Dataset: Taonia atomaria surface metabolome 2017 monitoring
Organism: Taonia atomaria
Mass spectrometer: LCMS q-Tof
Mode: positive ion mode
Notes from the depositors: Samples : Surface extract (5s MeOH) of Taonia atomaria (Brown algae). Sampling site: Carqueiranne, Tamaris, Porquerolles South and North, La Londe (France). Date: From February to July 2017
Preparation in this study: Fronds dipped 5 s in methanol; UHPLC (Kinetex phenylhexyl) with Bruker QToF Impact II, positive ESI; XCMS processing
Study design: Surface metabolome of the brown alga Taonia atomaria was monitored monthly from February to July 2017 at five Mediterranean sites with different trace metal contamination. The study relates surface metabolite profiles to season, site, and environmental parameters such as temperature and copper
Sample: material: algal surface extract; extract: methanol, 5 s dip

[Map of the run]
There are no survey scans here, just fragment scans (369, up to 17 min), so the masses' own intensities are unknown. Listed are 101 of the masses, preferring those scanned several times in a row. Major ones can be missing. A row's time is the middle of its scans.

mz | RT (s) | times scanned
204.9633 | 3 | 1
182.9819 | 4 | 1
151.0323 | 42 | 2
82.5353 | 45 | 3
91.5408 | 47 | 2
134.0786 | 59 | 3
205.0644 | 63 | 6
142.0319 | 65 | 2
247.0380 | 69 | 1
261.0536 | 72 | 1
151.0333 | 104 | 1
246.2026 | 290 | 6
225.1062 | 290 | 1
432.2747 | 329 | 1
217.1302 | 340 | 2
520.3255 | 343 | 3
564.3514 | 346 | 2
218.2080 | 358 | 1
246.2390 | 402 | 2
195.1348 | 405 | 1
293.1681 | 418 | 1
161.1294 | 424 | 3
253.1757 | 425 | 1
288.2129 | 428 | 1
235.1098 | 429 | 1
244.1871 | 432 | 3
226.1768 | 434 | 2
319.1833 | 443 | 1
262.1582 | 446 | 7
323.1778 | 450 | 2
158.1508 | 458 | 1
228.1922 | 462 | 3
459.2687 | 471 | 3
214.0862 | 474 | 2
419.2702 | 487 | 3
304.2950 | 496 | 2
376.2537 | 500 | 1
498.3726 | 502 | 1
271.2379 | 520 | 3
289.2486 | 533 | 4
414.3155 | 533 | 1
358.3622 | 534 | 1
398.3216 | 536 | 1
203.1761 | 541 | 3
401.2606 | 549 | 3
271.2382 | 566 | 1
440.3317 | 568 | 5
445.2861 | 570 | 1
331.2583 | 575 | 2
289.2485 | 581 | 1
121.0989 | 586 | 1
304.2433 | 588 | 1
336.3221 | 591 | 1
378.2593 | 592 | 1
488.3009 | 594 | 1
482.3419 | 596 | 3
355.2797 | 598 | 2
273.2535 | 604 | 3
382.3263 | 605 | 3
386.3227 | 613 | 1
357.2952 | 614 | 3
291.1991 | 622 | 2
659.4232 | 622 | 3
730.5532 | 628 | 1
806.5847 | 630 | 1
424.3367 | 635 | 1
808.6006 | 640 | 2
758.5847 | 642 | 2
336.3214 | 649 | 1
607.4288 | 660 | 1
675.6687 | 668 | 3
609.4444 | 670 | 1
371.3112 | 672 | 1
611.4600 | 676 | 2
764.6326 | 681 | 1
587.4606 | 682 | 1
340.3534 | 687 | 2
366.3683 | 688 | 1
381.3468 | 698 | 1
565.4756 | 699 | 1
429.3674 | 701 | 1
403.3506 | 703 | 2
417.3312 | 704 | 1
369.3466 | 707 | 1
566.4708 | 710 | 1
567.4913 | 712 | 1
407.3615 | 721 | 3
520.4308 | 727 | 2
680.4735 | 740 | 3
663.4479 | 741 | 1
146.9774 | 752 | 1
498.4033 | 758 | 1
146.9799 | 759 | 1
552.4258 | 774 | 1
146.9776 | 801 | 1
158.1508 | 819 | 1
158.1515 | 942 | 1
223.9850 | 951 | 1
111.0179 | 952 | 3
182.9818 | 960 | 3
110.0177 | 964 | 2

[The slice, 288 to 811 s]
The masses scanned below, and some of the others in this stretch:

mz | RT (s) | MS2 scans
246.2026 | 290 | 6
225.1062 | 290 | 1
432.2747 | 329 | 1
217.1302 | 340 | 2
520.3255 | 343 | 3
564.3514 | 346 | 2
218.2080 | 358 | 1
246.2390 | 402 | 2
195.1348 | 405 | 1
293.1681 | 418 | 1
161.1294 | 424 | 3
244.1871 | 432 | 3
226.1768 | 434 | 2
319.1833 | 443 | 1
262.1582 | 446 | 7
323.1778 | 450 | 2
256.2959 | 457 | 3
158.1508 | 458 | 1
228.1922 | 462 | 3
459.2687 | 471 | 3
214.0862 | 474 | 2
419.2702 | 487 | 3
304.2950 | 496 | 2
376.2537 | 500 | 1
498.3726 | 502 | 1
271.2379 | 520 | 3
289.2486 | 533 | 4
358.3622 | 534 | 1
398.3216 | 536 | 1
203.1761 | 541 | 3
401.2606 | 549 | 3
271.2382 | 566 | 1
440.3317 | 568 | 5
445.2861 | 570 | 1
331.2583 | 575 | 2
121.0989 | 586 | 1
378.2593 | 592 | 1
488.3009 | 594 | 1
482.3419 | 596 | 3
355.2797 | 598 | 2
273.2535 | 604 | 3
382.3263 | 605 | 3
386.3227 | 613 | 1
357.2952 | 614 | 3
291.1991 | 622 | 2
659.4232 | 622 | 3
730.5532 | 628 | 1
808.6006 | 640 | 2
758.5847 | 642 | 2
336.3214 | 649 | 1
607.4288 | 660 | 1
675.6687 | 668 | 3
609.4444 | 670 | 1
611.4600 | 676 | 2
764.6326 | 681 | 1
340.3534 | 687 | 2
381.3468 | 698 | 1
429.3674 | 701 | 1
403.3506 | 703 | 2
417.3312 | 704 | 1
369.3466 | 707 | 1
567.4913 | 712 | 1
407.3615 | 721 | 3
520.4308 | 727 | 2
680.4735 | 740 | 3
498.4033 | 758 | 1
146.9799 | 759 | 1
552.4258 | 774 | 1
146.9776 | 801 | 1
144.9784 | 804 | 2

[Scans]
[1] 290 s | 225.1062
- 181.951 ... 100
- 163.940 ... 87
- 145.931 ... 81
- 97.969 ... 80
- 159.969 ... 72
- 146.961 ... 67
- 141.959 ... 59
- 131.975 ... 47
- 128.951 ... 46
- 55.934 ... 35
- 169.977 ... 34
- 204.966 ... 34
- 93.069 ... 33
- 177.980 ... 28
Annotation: Small ions: 93.069 C7H9+. Formula: undetermined. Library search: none.

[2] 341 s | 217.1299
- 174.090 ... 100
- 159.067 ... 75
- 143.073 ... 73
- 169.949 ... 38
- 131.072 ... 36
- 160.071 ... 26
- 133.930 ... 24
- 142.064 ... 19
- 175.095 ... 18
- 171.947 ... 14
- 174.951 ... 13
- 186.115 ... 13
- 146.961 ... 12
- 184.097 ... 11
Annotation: Formula: undetermined. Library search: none.

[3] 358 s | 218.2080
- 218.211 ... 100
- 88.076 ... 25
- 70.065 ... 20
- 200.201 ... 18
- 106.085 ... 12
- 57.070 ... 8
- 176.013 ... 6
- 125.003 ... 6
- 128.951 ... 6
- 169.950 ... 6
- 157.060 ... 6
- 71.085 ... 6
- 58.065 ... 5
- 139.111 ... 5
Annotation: Formula: undetermined. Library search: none.

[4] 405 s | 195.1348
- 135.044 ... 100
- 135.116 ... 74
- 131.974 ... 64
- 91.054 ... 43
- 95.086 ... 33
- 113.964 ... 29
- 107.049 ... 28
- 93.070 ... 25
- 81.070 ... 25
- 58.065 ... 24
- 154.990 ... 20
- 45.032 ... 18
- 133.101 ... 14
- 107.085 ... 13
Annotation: Losses from the precursor: C2H4O2 to 135.116. Small ions: 58.065 C3H8N+. Formula: undetermined. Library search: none.

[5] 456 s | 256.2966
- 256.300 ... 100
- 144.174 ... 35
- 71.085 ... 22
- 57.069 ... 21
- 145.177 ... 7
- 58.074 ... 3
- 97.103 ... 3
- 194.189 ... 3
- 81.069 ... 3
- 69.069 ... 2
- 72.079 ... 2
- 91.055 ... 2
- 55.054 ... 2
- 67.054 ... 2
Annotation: Tentative composition C17H38N+.
Annotated peaks:
  m/z 256.300 C17H38N+ precursor
  m/z 144.174 C9H22N+
  m/z 71.085 C5H11+
  m/z 69.069 C5H9+
  m/z 57.069 C4H9+
  m/z 55.054 C4H7+

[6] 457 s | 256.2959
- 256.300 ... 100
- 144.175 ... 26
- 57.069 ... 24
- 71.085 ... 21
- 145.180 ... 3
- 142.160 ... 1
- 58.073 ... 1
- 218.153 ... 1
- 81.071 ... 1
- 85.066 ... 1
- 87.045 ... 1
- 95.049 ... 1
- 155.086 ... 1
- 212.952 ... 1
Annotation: Tentative composition C17H38N+.
Annotated peaks:
  m/z 256.300 C17H38N+ precursor
  m/z 144.175 C9H22N+
  m/z 142.160 C9H20N+
  m/z 71.085 C5H11+
  m/z 57.069 C4H9+

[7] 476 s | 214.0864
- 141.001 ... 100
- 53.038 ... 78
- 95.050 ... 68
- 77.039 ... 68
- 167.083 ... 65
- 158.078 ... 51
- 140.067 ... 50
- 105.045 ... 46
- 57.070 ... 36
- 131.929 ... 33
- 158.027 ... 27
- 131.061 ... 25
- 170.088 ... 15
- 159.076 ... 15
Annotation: Small ions: 95.050 C6H7O+, 77.039 C6H5+, 57.070 C4H9+, 53.038 C4H5+. Formula: undetermined. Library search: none.

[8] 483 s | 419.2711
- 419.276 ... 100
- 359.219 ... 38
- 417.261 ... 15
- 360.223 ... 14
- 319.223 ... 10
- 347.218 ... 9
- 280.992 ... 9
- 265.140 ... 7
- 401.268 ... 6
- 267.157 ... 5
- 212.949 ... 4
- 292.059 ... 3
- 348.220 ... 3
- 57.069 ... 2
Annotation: Small ions: 57.069 C4H9+. Candidate ion formulas, none certain: C20H39N2O7+, score 0.12. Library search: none.

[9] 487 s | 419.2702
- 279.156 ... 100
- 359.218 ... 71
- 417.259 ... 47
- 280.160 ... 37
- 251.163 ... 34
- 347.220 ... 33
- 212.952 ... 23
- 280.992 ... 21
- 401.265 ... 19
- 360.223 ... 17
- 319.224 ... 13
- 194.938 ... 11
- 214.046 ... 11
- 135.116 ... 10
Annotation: Small ions: 135.116 C10H15+. Formula: undetermined. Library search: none.

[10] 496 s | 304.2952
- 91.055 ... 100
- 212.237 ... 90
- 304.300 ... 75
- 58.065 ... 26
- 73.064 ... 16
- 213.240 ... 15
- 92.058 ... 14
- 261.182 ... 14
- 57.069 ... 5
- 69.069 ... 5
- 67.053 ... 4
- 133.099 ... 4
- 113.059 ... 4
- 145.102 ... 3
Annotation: [M]+ of C21H38N; probably Benzododecinium, CCCCCCCCCCCC[N+](C)(C)Cc1ccccc1 or a near isomer.
Annotated peaks:
  m/z 304.300 C21H38N+ precursor
  m/z 212.237 C14H30N+ (loss of C7H8)
  m/z 91.055 C7H7+
  m/z 69.069 C5H9+
  m/z 58.065 C3H8N+
  m/z 57.069 C4H9+

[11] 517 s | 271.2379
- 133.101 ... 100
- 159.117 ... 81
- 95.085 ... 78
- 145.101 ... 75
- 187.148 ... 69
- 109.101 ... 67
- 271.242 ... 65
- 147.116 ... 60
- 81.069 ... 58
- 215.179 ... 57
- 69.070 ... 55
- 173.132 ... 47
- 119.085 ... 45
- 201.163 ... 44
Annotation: Tentative composition C20H31+.
Annotated peaks:
  m/z 271.242 C20H31+ precursor
  m/z 215.179 C16H23+ (loss of C4H8)
  m/z 201.163 C15H21+ (loss of C5H10)
  m/z 187.148 C14H19+ (loss of C6H12)
  m/z 173.132 C13H17+ (loss of C7H14)
  m/z 159.117 C12H15+
  m/z 147.116 C11H15+
  m/z 145.101 C11H13+
  m/z 133.101 C10H13+
  m/z 119.085 C9H11+
  m/z 109.101 C8H13+
  m/z 95.085 C7H11+
  m/z 81.069 C6H9+
  m/z 69.070 C5H9+

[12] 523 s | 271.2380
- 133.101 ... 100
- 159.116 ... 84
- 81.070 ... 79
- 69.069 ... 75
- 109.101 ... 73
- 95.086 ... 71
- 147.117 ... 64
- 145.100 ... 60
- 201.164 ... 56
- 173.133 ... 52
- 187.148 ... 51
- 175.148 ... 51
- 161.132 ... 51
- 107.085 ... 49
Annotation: Tentative composition C20H31+.
Annotated peaks:
  m/z 201.164 C15H21+ (loss of C5H10)
  m/z 187.148 C14H19+ (loss of C6H12)
  m/z 175.148 C13H19+ (loss of C7H12)
  m/z 173.133 C13H17+ (loss of C7H14)
  m/z 161.132 C12H17+
  m/z 159.116 C12H15+
  m/z 147.117 C11H15+
  m/z 145.100 C11H13+
  m/z 133.101 C10H13+
  m/z 109.101 C8H13+
  m/z 107.085 C8H11+
  m/z 95.086 C7H11+
  m/z 81.070 C6H9+
  m/z 69.069 C5H9+

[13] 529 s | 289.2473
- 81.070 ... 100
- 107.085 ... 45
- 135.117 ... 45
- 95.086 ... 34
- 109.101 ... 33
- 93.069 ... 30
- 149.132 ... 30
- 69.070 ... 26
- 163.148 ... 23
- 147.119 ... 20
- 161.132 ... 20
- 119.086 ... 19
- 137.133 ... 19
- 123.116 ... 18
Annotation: Small ions: 81.070 C6H9+, 69.070 C5H9+. Formula: undetermined. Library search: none.

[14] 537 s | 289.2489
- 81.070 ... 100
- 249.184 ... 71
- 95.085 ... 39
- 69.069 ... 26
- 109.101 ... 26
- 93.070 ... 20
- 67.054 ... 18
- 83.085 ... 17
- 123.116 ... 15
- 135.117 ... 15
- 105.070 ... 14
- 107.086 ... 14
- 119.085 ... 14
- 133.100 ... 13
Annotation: Tentative composition C20H33O+.
Annotated peaks:
  m/z 135.117 C10H15+
  m/z 133.100 C10H13+
  m/z 123.116 C9H15+
  m/z 119.085 C9H11+
  m/z 109.101 C8H13+
  m/z 107.086 C8H11+
  m/z 105.070 C8H9+
  m/z 95.085 C7H11+
  m/z 93.070 C7H9+
  m/z 83.085 C6H11+
  m/z 81.070 C6H9+
  m/z 69.069 C5H9+
  m/z 67.054 C5H7+

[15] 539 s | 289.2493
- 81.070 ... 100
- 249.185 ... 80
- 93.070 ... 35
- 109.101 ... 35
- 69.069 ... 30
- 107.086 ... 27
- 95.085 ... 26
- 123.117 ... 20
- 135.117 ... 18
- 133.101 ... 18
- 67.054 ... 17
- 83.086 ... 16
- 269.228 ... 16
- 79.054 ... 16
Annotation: Tentative composition C20H33O+.
Annotated peaks:
  m/z 135.117 C10H15+
  m/z 133.101 C10H13+
  m/z 123.117 C9H15+
  m/z 109.101 C8H13+
  m/z 107.086 C8H11+
  m/z 95.085 C7H11+
  m/z 93.070 C7H9+
  m/z 83.086 C6H11+
  m/z 81.070 C6H9+
  m/z 79.054 C6H7+
  m/z 69.069 C5H9+
  m/z 67.054 C5H7+

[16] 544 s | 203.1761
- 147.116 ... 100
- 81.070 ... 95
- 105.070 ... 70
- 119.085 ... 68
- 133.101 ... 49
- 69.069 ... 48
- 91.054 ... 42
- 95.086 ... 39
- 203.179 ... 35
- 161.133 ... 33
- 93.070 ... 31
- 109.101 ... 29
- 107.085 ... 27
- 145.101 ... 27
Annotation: Small ions: 109.101 C8H13+, 95.086 C7H11+, 81.070 C6H9+, 69.069 C5H9+. Formula: undetermined. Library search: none.

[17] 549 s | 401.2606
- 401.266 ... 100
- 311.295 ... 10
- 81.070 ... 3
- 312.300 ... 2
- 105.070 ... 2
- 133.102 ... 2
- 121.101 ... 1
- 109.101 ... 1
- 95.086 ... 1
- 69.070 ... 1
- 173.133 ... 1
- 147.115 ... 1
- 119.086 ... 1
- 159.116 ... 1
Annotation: Small ions: 173.133 C13H17+, 133.102 C10H13+, 121.101 C9H13+, 119.086 C9H11+, 109.101 C8H13+, 105.070 C8H9+, 95.086 C7H11+, 81.070 C6H9+, 69.070 C5H9+. Formula: undetermined. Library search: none.

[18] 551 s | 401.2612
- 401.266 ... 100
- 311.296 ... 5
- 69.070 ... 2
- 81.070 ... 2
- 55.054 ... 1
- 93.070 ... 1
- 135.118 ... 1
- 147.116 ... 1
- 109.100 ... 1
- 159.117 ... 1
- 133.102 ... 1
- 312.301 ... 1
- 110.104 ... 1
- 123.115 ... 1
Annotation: Small ions: 159.117 C12H15+, 147.116 C11H15+, 133.102 C10H13+, 109.100 C8H13+, 93.070 C7H9+, 81.070 C6H9+, 69.070 C5H9+, 55.054 C4H7+. Formula: undetermined. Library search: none.

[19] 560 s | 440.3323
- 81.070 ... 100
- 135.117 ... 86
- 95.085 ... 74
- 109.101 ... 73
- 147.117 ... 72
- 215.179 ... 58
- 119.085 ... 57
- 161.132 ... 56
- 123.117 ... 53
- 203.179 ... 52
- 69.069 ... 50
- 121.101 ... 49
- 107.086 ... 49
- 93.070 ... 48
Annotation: Candidate ion formulas, none certain: C25H46NO5+, score 0.70. Assuming C25H46NO5+: peaks explained: 215.179 C16H23+, 203.179 C15H23+, 161.132 C12H17+, 147.117 C11H15+, 135.117 C10H15+, 123.117 C9H15+, 121.101 C9H13+, 119.085 C9H11+, 109.101 C8H13+, 107.086 C8H11+, 95.085 C7H11+, 93.070 C7H9+, 81.070 C6H9+, 69.069 C5H9+. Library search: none.

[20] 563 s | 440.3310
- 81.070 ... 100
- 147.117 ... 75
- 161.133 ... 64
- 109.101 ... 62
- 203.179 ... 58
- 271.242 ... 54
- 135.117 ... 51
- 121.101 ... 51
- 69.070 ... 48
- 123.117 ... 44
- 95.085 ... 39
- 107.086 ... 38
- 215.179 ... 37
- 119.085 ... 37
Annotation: Small ions: 161.133 C12H17+, 147.117 C11H15+, 135.117 C10H15+, 123.117 C9H15+, 121.101 C9H13+, 119.085 C9H11+, 109.101 C8H13+, 107.086 C8H11+, 95.085 C7H11+, 81.070 C6H9+, 69.070 C5H9+. Candidate ion formulas, none certain: C29H46NS+, score 0.42; C25H46NO5+, score 0.21. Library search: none.

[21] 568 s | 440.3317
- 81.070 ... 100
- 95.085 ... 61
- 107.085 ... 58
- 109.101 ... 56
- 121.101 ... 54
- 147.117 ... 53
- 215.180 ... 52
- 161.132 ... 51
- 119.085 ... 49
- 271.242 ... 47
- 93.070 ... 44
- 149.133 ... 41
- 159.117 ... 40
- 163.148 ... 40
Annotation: C25H46NO5+; most likely C25H42O5 as [M+NH4]+. No structure assigned. This ion alone may not settle the call.
Annotated peaks:
  m/z 215.180 C16H23+
  m/z 163.148 C12H19+
  m/z 161.132 C12H17+
  m/z 159.117 C12H15+
  m/z 149.133 C11H17+
  m/z 147.117 C11H15+
  m/z 121.101 C9H13+
  m/z 119.085 C9H11+
  m/z 109.101 C8H13+
  m/z 107.085 C8H11+
  m/z 95.085 C7H11+
  m/z 93.070 C7H9+
  m/z 81.070 C6H9+

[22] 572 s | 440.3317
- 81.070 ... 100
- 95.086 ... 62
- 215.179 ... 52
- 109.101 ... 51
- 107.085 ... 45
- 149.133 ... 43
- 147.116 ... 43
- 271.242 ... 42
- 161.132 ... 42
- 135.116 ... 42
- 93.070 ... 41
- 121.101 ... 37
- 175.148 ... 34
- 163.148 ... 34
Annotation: Tentative composition C25H46NO5+. This ion alone may not settle the call.
Annotated peaks:
  m/z 215.179 C16H23+
  m/z 175.148 C13H19+
  m/z 163.148 C12H19+
  m/z 161.132 C12H17+
  m/z 149.133 C11H17+
  m/z 147.116 C11H15+
  m/z 135.116 C10H15+
  m/z 121.101 C9H13+
  m/z 109.101 C8H13+
  m/z 107.085 C8H11+
  m/z 95.086 C7H11+
  m/z 93.070 C7H9+
  m/z 81.070 C6H9+

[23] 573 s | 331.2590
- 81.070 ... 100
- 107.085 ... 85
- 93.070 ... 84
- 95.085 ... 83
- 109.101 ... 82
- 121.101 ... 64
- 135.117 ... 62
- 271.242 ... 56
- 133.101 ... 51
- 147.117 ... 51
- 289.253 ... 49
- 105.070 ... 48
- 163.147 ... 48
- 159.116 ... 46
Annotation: C22H35O2+; most likely C22H34O2 as [M+H]+. No structure assigned.
Annotated peaks:
  m/z 289.253 C20H33O+ (loss of C2H2O)
  m/z 271.242 C20H31+ (loss of C2H4O2)
  m/z 163.147 C12H19+
  m/z 159.116 C12H15+
  m/z 147.117 C11H15+
  m/z 135.117 C10H15+
  m/z 133.101 C10H13+
  m/z 121.101 C9H13+
  m/z 109.101 C8H13+
  m/z 107.085 C8H11+
  m/z 105.070 C8H9+
  m/z 95.085 C7H11+
  m/z 93.070 C7H9+
  m/z 81.070 C6H9+

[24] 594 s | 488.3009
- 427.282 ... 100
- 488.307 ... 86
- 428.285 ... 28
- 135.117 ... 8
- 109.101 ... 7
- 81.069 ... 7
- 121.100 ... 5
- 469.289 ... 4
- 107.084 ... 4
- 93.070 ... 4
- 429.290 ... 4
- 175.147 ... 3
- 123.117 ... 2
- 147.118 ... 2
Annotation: Small ions: 135.117 C10H15+, 109.101 C8H13+, 81.069 C6H9+. Formula: undetermined. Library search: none.

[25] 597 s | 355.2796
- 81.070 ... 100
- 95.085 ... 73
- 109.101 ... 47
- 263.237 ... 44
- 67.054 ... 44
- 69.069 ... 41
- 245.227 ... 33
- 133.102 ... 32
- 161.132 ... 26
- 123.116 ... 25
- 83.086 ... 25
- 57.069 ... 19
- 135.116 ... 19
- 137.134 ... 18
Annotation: C21H39O4+; most likely C21H38O4 as [M+H]+. No structure assigned. This scan alone may not settle the call.
Annotated peaks:
  m/z 263.237 C18H31O+ (loss of C3H8O3)
  m/z 245.227 C18H29+
  m/z 161.132 C12H17+
  m/z 135.116 C10H15+
  m/z 123.116 C9H15+
  m/z 109.101 C8H13+
  m/z 95.085 C7H11+
  m/z 83.086 C6H11+
  m/z 81.070 C6H9+
  m/z 69.069 C5H9+
  m/z 67.054 C5H7+
  m/z 57.069 C4H9+

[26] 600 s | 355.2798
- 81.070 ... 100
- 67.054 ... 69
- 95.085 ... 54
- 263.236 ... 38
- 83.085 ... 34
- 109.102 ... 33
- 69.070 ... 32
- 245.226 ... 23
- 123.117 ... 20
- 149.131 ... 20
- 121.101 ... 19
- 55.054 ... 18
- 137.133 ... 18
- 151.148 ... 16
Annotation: C21H39O4+; most likely C21H38O4 as [M+H]+. No structure assigned.
Annotated peaks:
  m/z 263.236 C18H31O+ (loss of C3H8O3)
  m/z 245.226 C18H29+
  m/z 151.148 C11H19+
  m/z 137.133 C10H17+
  m/z 123.117 C9H15+
  m/z 121.101 C9H13+
  m/z 109.102 C8H13+
  m/z 95.085 C7H11+
  m/z 83.085 C6H11+
  m/z 81.070 C6H9+
  m/z 69.070 C5H9+
  m/z 67.054 C5H7+
  m/z 55.054 C4H7+

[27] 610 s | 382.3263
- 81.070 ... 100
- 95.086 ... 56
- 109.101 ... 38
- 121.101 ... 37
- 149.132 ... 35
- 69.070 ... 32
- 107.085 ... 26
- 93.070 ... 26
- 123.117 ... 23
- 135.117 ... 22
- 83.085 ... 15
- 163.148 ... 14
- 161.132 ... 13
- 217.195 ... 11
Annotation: C23H44NO3+; most likely C23H40O3 as [M+NH4]+. No structure assigned.
Annotated peaks:
  m/z 163.148 C12H19+
  m/z 161.132 C12H17+
  m/z 149.132 C11H17+
  m/z 135.117 C10H15+
  m/z 123.117 C9H15+
  m/z 121.101 C9H13+
  m/z 109.101 C8H13+
  m/z 107.085 C8H11+
  m/z 95.086 C7H11+
  m/z 93.070 C7H9+
  m/z 83.085 C6H11+
  m/z 81.070 C6H9+
  m/z 69.070 C5H9+

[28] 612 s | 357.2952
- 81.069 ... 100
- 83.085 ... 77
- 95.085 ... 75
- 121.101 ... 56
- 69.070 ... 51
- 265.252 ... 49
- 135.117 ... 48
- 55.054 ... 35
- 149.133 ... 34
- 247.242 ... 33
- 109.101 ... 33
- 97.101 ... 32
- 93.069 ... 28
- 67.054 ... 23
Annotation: Tentatively the lipid MG 18:1 (C21H40O4, [M+H]+).
Annotated peaks:
  m/z 265.252 C18H33O+ (loss of C3H8O3)
  m/z 247.242 C18H31+
  m/z 149.133 C11H17+
  m/z 135.117 C10H15+
  m/z 121.101 C9H13+
  m/z 109.101 C8H13+
  m/z 97.101 C7H13+
  m/z 95.085 C7H11+
  m/z 93.069 C7H9+
  m/z 83.085 C6H11+
  m/z 81.069 C6H9+
  m/z 69.070 C5H9+
  m/z 67.054 C5H7+
  m/z 55.054 C4H7+

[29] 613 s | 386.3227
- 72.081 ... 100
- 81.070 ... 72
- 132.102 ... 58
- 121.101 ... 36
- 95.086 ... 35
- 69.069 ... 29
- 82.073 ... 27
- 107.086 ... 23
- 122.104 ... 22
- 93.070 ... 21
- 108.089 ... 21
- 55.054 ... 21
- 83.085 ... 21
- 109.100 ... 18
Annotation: Candidate ion formulas, none certain: C22H44NO4+, score 0.74. Assuming C22H44NO4+: peaks explained: 132.102 C6H14NO2+, 121.101 C9H13+, 109.100 C8H13+, 107.086 C8H11+, 95.086 C7H11+, 93.070 C7H9+, 83.085 C6H11+, 81.070 C6H9+, 72.081 C4H10N+, 69.069 C5H9+, 55.054 C4H7+. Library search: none.

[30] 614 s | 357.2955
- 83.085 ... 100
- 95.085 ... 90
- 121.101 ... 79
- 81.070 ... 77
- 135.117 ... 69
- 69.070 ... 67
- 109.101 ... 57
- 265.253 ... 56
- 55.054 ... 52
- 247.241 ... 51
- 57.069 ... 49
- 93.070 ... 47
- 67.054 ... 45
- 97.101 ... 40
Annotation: Tentatively the lipid MG 18:1 (C21H40O4, [M+H]+).
Annotated peaks:
  m/z 265.253 C18H33O+ (loss of C3H8O3)
  m/z 247.241 C18H31+
  m/z 135.117 C10H15+
  m/z 121.101 C9H13+
  m/z 109.101 C8H13+
  m/z 97.101 C7H13+
  m/z 95.085 C7H11+
  m/z 93.070 C7H9+
  m/z 83.085 C6H11+
  m/z 81.070 C6H9+
  m/z 69.070 C5H9+
  m/z 67.054 C5H7+
  m/z 57.069 C4H9+
  m/z 55.054 C4H7+

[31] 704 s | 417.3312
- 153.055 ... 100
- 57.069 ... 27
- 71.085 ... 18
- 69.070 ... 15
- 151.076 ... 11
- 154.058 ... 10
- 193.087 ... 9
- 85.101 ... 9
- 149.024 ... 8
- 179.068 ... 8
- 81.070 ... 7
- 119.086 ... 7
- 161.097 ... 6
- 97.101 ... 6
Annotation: Small ions: 153.055 C8H9O3+, 119.086 C9H11+, 97.101 C7H13+, 85.101 C6H13+, 81.070 C6H9+, 71.085 C5H11+, 69.070 C5H9+, 57.069 C4H9+. Candidate ion formulas, none certain: C27H45O3+, score 0.34. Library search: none.

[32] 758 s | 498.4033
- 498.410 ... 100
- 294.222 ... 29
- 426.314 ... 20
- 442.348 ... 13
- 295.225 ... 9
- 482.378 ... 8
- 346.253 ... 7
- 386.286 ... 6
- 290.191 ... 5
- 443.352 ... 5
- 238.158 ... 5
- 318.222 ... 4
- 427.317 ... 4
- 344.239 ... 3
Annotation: Candidate ion formulas, none certain: C36H52N+, score 0.14. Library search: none.

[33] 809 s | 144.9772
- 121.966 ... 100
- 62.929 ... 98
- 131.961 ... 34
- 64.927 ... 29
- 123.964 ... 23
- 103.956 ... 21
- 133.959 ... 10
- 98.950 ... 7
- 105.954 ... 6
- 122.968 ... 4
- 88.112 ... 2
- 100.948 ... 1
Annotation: Reads as inorganic or metal-containing ion.

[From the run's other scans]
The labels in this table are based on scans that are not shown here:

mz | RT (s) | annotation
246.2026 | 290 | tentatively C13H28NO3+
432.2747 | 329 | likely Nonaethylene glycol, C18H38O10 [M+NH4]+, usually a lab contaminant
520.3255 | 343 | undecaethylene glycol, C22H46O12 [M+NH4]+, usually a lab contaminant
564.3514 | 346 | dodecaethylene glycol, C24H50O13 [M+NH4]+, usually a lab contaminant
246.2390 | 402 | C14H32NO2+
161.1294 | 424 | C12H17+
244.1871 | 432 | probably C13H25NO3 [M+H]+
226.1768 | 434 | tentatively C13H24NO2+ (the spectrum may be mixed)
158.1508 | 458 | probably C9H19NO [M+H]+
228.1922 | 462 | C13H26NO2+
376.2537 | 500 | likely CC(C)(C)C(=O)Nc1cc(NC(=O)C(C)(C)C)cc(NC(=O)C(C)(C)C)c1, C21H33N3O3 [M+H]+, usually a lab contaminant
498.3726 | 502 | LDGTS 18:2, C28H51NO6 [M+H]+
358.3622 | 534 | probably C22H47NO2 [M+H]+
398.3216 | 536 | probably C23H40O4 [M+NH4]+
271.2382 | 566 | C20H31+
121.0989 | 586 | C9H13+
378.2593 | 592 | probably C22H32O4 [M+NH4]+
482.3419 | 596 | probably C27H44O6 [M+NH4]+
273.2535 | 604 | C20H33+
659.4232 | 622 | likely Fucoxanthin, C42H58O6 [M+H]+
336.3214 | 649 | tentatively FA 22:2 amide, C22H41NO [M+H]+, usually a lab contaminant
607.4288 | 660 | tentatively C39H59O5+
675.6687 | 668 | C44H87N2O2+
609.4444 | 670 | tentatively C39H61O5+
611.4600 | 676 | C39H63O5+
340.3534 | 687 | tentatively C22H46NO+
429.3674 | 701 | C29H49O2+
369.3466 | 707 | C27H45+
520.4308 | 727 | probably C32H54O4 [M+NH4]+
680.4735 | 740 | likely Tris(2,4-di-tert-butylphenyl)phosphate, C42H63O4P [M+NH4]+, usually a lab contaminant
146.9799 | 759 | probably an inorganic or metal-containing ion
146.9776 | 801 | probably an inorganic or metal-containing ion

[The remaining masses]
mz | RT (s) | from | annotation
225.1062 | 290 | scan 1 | unlabelled
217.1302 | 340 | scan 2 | unlabelled
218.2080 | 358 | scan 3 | unlabelled
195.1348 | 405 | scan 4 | unlabelled
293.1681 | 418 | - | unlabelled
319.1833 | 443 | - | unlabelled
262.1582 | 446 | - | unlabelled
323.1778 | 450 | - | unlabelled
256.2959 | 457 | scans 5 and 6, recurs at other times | tentatively C17H38N+ (perhaps background, or a peak's tail)
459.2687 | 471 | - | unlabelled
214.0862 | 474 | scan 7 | unlabelled
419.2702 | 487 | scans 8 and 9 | unlabelled
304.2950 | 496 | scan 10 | likely Benzododecinium or an isomer, C21H38N [M]+, usually a lab contaminant
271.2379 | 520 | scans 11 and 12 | tentatively C20H31+
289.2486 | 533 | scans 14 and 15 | tentatively C20H33O+
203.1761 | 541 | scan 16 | unlabelled
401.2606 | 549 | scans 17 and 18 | unlabelled
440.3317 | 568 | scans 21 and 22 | probably C25H42O5 [M+NH4]+
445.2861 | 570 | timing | probably [M+Na]+ of the molecule that gives 440.3317 (C25H42O5)
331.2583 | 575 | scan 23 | probably C22H34O2 [M+H]+
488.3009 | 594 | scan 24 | unlabelled
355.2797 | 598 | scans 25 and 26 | probably C21H38O4 [M+H]+
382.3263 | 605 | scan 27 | probably C23H40O3 [M+NH4]+
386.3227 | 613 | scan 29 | unlabelled
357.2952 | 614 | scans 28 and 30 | tentatively MG 18:1, C21H40O4 [M+H]+
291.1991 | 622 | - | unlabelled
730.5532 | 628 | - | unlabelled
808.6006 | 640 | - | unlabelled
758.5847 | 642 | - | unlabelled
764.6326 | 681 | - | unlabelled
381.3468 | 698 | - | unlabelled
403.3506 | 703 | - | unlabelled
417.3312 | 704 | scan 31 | unlabelled
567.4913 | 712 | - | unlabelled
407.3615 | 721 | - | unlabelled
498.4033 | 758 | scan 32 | unlabelled
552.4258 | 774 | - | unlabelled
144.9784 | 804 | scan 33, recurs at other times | probably an inorganic or metal-containing ion (perhaps background, or a peak's tail)

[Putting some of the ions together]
- At 568 s, 2 masses probably come from one molecule, C25H42O5: 440.3317 [M+NH4]+ and 445.2861 [M+Na]+.